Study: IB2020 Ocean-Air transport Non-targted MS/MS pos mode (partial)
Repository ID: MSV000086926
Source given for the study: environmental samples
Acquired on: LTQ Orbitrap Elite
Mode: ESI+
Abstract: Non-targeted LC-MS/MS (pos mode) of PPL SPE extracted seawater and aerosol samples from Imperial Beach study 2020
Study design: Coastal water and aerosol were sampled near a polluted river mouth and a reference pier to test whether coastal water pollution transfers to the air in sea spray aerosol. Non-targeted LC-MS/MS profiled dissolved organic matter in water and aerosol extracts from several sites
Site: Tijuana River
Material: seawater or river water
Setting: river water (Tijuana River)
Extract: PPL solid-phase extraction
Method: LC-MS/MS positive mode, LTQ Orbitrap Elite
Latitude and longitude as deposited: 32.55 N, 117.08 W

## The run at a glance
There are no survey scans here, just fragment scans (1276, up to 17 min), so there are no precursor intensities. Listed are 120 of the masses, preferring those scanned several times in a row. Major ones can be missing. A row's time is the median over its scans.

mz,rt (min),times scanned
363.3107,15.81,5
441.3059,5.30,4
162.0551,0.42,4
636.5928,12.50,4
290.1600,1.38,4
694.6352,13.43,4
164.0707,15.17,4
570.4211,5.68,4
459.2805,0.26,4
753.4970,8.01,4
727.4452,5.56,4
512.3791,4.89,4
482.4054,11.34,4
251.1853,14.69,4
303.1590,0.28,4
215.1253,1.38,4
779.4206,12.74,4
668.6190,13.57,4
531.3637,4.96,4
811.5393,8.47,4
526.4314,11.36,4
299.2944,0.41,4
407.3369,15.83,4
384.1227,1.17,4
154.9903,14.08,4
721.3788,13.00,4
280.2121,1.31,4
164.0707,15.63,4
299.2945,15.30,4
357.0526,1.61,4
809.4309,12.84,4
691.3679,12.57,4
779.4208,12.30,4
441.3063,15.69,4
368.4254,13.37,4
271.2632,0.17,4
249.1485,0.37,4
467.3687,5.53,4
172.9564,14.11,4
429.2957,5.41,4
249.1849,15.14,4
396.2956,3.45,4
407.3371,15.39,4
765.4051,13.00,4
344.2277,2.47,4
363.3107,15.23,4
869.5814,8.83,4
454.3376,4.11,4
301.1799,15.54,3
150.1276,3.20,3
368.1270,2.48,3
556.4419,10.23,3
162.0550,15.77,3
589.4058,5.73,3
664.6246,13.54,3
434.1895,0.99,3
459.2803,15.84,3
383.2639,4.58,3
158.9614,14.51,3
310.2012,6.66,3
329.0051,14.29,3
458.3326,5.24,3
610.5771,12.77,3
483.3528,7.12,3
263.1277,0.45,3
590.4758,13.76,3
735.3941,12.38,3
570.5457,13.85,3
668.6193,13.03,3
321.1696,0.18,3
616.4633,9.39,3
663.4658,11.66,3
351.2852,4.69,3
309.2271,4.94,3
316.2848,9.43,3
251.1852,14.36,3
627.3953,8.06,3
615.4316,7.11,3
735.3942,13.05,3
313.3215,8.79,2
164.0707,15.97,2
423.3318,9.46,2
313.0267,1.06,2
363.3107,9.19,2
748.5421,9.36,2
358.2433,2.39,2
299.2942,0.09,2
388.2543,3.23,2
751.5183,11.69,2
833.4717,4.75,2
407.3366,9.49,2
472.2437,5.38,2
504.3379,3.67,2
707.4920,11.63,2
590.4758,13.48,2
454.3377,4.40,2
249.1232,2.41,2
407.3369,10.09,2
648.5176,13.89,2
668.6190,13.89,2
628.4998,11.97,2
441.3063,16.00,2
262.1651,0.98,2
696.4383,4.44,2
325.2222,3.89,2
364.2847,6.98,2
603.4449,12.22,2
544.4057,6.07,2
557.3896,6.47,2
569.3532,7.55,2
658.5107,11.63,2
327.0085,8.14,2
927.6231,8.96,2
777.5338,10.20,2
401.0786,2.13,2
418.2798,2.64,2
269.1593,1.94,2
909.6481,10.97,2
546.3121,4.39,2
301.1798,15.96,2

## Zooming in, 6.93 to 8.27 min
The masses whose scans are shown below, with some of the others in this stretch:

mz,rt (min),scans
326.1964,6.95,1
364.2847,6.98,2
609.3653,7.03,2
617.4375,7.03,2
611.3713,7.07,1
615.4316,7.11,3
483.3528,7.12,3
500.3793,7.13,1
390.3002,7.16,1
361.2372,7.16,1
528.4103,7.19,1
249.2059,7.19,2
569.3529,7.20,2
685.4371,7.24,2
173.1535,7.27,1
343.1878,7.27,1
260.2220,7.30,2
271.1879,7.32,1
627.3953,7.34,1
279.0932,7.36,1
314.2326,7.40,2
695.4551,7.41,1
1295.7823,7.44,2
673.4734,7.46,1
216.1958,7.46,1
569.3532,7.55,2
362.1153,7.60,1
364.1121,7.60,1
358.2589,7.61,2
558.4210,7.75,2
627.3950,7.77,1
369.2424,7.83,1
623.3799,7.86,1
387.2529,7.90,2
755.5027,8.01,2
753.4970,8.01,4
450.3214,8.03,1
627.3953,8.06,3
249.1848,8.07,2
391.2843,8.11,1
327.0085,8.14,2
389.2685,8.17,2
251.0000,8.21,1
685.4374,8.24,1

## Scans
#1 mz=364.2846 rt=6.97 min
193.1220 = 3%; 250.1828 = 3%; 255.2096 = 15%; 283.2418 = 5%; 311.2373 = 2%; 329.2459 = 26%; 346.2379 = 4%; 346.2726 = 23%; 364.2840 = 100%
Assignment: Ion C22H38NO3+, likely [M+H]+ of C22H37NO3; structure open. Likely class: Steroids and steroid derivatives.

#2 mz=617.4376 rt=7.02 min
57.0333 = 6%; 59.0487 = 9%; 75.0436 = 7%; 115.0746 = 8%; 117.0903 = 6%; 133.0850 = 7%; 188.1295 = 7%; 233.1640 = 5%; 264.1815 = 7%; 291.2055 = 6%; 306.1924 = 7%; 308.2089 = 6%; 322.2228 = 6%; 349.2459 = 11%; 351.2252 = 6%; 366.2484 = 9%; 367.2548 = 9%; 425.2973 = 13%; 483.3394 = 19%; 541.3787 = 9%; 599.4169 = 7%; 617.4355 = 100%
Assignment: Tentative composition C30H63O12+. The selected precursor is its M+2 isotope peak.

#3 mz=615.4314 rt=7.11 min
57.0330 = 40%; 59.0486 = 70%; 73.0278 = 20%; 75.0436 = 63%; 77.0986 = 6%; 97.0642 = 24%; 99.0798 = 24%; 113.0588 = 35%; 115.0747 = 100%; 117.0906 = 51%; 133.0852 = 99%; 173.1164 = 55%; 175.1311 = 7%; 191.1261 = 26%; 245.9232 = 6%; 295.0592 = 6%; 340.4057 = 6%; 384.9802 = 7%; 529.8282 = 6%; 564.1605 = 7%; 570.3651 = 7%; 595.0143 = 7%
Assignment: Assigned ions: 173.1164 C9H17O3+, 115.0747 C6H11O2+, 75.0436 C3H7O2+, 59.0486 C3H7O+. Ion C30H63O12+, likely [M+H]+ of C30H62O12; structure open.
Chance of each structure for C30H62O12 [M+H]+:
- 7% CC(O)COC(C)COC(C)COCC(COCC(C)OCC(C)OCC(C)O)OCC(C)OCC(C)OCC(C)O
- 5% CC(CO)OCC(C)OCC(C)OCC(C)OCC(C)OCC(C)OCC(C)OCC(C)OCC(C)OCC(O)CO (in silico)
- 4% COCCOCC(O)COC(C)COC(C)COC(C)COC(C)COC(C)COC(C)COC(C)COC(C)CO
- 3% CC(O)COC(C)COC(C)COC(COCC(C)OCC(C)OC(C)CO)COCC(C)OCC(C)OC(C)CO
- 81% something else

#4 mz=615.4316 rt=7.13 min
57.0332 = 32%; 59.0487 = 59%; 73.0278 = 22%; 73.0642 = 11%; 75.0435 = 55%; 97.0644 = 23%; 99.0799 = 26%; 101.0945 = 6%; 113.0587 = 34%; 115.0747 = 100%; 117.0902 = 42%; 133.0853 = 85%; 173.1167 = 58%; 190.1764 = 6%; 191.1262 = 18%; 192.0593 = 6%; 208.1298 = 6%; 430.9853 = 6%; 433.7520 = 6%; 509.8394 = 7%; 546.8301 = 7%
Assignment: Ion C30H63O12+, likely [M+H]+ of C30H62O12; structure open.
Chance of each structure for C30H62O12 [M+H]+:
- 7% CC(O)COC(C)COC(C)COCC(COCC(C)OCC(C)OCC(C)O)OCC(C)OCC(C)OCC(C)O
- 5% CC(CO)OCC(C)OCC(C)OCC(C)OCC(C)OCC(C)OCC(C)OCC(C)OCC(C)OCC(O)CO (in silico)
- 4% COCCOCC(O)COC(C)COC(C)COC(C)COC(C)COC(C)COC(C)COC(C)COC(C)CO
- 3% CC(O)COC(C)COC(C)COC(COCC(C)OCC(C)OC(C)CO)COCC(C)OCC(C)OC(C)CO
- 81% something else

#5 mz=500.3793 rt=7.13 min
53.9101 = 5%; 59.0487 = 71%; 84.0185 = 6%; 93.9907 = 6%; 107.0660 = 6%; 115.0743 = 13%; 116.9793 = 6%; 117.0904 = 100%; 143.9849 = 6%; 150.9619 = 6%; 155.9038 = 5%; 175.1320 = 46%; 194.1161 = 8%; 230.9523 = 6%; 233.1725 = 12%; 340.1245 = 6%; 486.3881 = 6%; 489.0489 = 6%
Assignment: Tentatively PPG (8), CC(O)COC(C)COC(C)COC(C)COC(C)COC(C)COC(C)COC(C)CO (C24H50O9, [M+NH4]+). Likely class: Organooxygen compounds.
Chance of each structure for C24H50O9 [M+NH4]+:
- 69% PPG (8), CC(O)COC(C)COC(C)COC(C)COC(C)COC(C)COC(C)COC(C)CO
- 6% CC(O)COC(C)COC(C)COC(C)COCC(C)OCC(C)OCC(C)OCC(C)O
- 25% something else

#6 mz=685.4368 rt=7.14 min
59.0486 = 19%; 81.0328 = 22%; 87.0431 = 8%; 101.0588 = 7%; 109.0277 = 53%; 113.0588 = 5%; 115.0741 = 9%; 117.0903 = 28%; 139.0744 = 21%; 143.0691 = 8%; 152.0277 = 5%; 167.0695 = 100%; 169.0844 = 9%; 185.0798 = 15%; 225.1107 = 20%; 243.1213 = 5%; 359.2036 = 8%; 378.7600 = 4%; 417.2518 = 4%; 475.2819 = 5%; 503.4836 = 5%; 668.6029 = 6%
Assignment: Candidate ion formulas, none certain: C33H65O14+, score 0.76. If right, neutral C33H64O14, [M+H]+. Under C33H65O14+: fragment formulas: 167.0695 C9H11O3+, 109.0277 C6H5O2+.

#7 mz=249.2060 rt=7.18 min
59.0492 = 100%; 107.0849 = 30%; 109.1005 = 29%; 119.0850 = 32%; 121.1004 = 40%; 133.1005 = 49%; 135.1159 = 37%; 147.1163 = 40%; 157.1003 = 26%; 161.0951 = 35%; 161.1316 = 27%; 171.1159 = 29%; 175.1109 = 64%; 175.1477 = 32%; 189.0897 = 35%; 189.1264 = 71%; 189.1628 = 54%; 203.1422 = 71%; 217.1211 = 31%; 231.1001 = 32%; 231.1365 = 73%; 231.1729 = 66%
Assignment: Tentative composition C13H29O4+. This spectrum alone may not be enough to confirm it.

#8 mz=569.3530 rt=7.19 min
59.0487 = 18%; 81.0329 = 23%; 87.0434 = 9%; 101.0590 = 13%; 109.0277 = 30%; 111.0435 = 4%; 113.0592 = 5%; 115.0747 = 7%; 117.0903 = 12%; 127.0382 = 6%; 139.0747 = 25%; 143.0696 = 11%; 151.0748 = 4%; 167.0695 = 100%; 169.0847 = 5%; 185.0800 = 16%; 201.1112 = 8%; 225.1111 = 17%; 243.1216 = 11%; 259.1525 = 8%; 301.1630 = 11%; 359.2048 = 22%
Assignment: Candidate ion formulas, none certain: C27H53O12+, score 0.80. If right, neutral C27H52O12, [M+H]+. Under C27H53O12+: peaks explained: 167.0695 C9H11O3+, 109.0277 C6H5O2+.

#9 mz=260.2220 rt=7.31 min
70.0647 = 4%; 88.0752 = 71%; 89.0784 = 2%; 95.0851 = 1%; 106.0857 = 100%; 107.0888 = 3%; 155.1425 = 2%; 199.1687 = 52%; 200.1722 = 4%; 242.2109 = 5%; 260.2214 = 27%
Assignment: Assigned product ions: 199.1687 C12H23O2+, 106.0857 C4H12NO2+, 88.0752 C4H10NO+. Likely N,N-bis(2-hydroxyethyl)decanamide, CCCCCCCCCC(=O)N(CCO)CCO (C14H29NO3, [M+H]+). Likely class: Fatty Acyls.
Chance of each structure for C14H29NO3 [M+H]+:
- 77% N,N-bis(2-hydroxyethyl)decanamide, CCCCCCCCCC(=O)N(CCO)CCO
- 23% something else

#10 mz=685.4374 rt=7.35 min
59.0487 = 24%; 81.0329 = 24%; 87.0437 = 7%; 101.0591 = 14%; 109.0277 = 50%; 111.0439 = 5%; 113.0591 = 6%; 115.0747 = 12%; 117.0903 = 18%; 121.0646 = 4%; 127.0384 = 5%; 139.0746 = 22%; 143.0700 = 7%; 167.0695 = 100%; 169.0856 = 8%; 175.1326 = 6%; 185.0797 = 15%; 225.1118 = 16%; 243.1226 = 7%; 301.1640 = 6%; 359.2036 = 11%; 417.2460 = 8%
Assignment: Candidate ion formulas, none certain: C33H65O14+, score 0.74. If right, neutral C33H64O14, [M+H]+. Under C33H65O14+: fragments: 167.0695 C9H11O3+, 139.0746 C8H11O2+, 117.0903 C6H13O2+, 109.0277 C6H5O2+, 81.0329 C5H5O+, 59.0487 C3H7O+.

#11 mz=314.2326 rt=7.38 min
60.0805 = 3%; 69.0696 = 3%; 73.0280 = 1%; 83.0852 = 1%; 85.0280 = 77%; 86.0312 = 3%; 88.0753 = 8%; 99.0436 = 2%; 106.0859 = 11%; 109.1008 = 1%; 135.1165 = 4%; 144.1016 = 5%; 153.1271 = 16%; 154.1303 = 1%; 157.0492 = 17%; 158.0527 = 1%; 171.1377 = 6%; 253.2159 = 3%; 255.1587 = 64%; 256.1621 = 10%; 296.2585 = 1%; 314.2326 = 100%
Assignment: Peaks explained: 255.1587 C14H23O4+, 157.0492 C7H9O4+, 153.1271 C10H17O+, 106.0859 C4H12NO2+, 88.0753 C4H10NO+, 85.0280 C4H5O2+. Lipid: CAR 10:1 (C17H31NO4, [M+H]+).

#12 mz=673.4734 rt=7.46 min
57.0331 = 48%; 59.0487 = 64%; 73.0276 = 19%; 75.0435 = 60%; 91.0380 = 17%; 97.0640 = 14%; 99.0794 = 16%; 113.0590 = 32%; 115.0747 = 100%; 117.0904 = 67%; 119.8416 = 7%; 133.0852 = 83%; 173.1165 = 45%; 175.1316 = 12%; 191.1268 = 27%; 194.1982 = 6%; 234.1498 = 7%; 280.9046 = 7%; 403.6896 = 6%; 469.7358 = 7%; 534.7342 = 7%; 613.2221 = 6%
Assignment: Fragment formulas: 117.0904 C6H13O2+, 115.0747 C6H11O2+, 75.0435 C3H7O2+, 59.0487 C3H7O+. Ion C33H69O13+, likely [M+H]+ of C33H68O13; structure open.
Chance of each structure for C33H68O13 [M+H]+:
- 18% CC(COCC(C)OC(C)COCC(C)OC(C)CO)OCC(O)COCC(C)OCC(C)OC(C)COCC(C)OC(C)CO
- 4% CC(O)COC(C)COC(C)COC(C)COC(C)COC(C)COC(C)COC(C)COC(C)COC(C)COCC(O)CO (in silico)
- 4% CC(CO)OCC(C)OCC(C)OCC(C)OCC(C)OCC(C)OCC(C)OCC(C)OCC(C)OCC(C)OCC(O)CO (in silico)
- 74% something else

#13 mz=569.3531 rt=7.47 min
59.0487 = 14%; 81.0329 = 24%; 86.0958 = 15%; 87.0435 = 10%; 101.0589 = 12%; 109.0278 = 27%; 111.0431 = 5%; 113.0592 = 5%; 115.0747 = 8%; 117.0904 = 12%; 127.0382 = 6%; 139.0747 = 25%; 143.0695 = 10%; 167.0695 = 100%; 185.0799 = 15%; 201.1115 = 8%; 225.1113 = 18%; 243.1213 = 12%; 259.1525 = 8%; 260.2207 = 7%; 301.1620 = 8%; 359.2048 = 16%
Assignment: Small ions: 109.0278 C6H5O2+, 101.0589 C5H9O2+, 86.0958 C5H12N+, 81.0329 C5H5O+, 59.0487 C3H7O+.

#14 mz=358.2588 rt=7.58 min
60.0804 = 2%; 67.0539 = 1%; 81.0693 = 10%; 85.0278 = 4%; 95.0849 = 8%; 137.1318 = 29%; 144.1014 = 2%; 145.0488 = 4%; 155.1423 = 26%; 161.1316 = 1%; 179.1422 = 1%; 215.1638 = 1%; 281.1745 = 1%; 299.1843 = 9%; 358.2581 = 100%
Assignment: Fragments: 299.1843 C16H27O5+, 155.1423 C10H19O+, 137.1318 C10H17+, 81.0693 C6H9+. Ion formula C19H36NO5+; adduct and structure open.

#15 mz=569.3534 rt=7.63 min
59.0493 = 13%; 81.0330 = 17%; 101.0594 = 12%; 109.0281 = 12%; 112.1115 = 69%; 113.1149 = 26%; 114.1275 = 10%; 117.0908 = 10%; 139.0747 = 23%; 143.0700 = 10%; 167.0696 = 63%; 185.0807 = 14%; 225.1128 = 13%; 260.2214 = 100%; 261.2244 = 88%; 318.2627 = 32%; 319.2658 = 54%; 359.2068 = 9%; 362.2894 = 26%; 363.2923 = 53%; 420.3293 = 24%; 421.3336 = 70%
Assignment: Tentative composition C27H53O12+. Another ion of the same compound would help confirm this.

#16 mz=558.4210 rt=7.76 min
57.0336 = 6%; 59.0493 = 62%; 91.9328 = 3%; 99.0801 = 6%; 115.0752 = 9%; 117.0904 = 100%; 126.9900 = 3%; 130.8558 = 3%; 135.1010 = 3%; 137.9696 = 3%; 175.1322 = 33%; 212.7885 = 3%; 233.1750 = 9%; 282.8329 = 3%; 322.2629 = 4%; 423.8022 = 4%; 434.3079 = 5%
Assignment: Fragments: 175.1322 C9H19O3+, 117.0904 C6H13O2+, 115.0752 C6H11O2+, 99.0801 C6H11O+, 59.0493 C3H7O+, 57.0336 C3H5O+. Likely PPG (9), CC(O)COC(C)COC(C)COC(C)COC(C)COC(C)COC(C)COC(C)COC(C)CO (C27H56O10, [M+NH4]+). Likely class: Organooxygen compounds.
Chance of each structure for C27H56O10 [M+NH4]+:
- 84% PPG (9), CC(O)COC(C)COC(C)COC(C)COC(C)COC(C)COC(C)COC(C)COC(C)CO
- 16% something else

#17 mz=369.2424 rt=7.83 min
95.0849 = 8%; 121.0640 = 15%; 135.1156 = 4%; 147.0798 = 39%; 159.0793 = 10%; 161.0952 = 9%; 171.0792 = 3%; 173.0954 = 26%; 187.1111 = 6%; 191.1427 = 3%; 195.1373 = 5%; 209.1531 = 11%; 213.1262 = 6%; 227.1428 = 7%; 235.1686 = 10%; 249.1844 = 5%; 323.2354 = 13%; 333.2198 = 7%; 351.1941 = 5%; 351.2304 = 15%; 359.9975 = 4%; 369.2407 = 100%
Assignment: Peaks explained: 351.2304 C24H31O2+, 323.2354 C23H31O+, 209.1531 C13H21O2+, 173.0954 C12H13O+, 147.0798 C10H11O+, 121.0640 C8H9O+. Ion formula C24H33O3+; adduct and structure open. Likely class: Steroids and steroid derivatives.

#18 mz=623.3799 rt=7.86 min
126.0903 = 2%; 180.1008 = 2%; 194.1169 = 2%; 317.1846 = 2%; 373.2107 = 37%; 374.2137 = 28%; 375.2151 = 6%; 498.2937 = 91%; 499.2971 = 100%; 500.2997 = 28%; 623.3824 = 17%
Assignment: Assigned ions: 498.2937 C28H40N3O5+, 373.2107 C21H29N2O4+. Tentative composition C35H51N4O6+.

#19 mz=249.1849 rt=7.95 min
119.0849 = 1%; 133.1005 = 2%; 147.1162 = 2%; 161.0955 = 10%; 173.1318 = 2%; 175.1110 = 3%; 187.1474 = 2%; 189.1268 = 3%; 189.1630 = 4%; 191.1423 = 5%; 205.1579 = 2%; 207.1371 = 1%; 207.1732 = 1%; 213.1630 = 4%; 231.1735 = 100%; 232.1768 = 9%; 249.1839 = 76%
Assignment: Assigned ions: 231.1735 C16H23O+, 191.1423 C13H19O+, 189.1630 C14H21+, 161.0955 C11H13O+. Ion C16H25O2+, likely [M+H]+ of C16H24O2; structure open.
Chance of each structure for C16H24O2 [M+H]+:
- 13% CC1=C2CC3CC(CO)C(C)C2(CC1=O)C3(C)C
- 8% CCCC1CCC2=C(CCC3(C)C2=CCC3O)O1
- 4% CC1(C)CCCC2(C)C1=CC(=O)C1(C)OCCC21
- 75% something else

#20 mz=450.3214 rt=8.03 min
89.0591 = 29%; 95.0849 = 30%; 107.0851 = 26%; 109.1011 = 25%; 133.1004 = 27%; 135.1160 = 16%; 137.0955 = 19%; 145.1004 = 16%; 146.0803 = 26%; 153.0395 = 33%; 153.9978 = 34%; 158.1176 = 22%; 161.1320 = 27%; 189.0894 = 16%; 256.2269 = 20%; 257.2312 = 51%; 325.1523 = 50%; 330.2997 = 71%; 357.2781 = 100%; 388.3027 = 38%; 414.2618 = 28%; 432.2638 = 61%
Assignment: Peaks explained: 357.2781 C24H37O2+, 330.2997 C19H40NO3+, 161.1320 C12H17+, 146.0803 C6H12NO3+, 107.0851 C8H11+, 95.0849 C7H11+. Ion formula C26H44NO5+; adduct and structure open.

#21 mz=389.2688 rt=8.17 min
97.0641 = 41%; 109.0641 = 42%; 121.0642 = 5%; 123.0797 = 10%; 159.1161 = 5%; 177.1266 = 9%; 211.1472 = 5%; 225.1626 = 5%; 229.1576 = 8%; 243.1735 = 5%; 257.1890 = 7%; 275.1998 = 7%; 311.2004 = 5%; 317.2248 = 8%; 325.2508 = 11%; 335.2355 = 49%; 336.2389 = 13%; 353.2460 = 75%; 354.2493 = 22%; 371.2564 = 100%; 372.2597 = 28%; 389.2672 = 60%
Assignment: Assigned ions: 371.2564 C24H35O3+, 353.2460 C24H33O2+, 335.2355 C24H31O+, 325.2508 C23H33O+, 109.0641 C7H9O+, 97.0641 C6H9O+. Ion formula C24H37O4+; adduct and structure open. Likely class: Steroids and steroid derivatives.

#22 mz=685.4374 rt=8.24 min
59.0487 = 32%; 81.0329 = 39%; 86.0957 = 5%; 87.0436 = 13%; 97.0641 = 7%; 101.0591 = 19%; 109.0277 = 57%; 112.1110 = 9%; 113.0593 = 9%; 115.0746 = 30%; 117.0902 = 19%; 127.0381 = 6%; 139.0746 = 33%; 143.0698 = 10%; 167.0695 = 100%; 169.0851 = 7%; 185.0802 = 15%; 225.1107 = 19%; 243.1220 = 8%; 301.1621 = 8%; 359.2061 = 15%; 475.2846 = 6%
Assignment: Candidate ion formulas, none certain: C33H65O14+, score 0.72; C34H61N4O10+, score 0.10. If right, neutral C33H64O14, [M+H]+. Under C33H65O14+: peaks explained: 167.0695 C9H11O3+, 139.0746 C8H11O2+, 115.0746 C6H11O2+, 109.0277 C6H5O2+, 81.0329 C5H5O+, 59.0487 C3H7O+.

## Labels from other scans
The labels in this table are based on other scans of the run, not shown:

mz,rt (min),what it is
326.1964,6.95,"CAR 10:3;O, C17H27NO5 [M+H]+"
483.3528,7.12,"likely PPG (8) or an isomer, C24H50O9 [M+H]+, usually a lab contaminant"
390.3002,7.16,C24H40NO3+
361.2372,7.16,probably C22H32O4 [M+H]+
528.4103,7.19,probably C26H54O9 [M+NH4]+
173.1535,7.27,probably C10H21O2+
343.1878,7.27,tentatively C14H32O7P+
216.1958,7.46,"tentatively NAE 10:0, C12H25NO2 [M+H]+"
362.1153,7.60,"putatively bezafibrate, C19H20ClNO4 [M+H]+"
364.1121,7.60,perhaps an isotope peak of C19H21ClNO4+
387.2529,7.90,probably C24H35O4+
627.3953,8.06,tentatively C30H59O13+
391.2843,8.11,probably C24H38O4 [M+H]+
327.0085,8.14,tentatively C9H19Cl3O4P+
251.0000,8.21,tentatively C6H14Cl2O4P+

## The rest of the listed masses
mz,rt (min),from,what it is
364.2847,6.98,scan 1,probably C22H37NO3 [M+H]+
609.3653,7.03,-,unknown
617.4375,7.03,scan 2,perhaps an isotope peak of C30H63O12+
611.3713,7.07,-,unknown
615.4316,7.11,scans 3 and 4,probably C30H62O12 [M+H]+
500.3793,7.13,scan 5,"tentatively PPG (8), C24H50O9 [M+NH4]+, usually a lab contaminant"
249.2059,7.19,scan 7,tentatively C13H29O4+
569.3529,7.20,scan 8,unknown
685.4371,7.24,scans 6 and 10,unknown
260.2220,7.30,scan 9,"likely N,N-bis(2-hydroxyethyl)decanamide, C14H29NO3 [M+H]+, usually a lab contaminant"
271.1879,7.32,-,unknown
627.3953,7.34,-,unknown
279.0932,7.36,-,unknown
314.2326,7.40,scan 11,"CAR 10:1, C17H31NO4 [M+H]+"
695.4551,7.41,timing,probably [M+Na]+ of the molecule that gives 673.4734 (C33H68O13)
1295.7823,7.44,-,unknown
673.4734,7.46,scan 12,probably C33H68O13 [M+H]+
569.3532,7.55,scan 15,tentatively C27H53O12+
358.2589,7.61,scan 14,C19H36NO5+
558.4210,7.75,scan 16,"likely PPG (9), C27H56O10 [M+NH4]+, usually a lab contaminant"
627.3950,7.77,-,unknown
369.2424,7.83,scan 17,C24H33O3+
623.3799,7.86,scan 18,tentatively C35H51N4O6+
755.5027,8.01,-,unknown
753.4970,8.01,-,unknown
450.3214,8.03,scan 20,C26H44NO5+
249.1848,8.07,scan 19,probably C16H24O2 [M+H]+
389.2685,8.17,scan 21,C24H37O4+
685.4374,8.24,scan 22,unknown

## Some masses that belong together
- At 7.46 min, 2 masses probably come from one molecule, C33H68O13: 673.4734 [M+H]+ and 695.4551 [M+Na]+.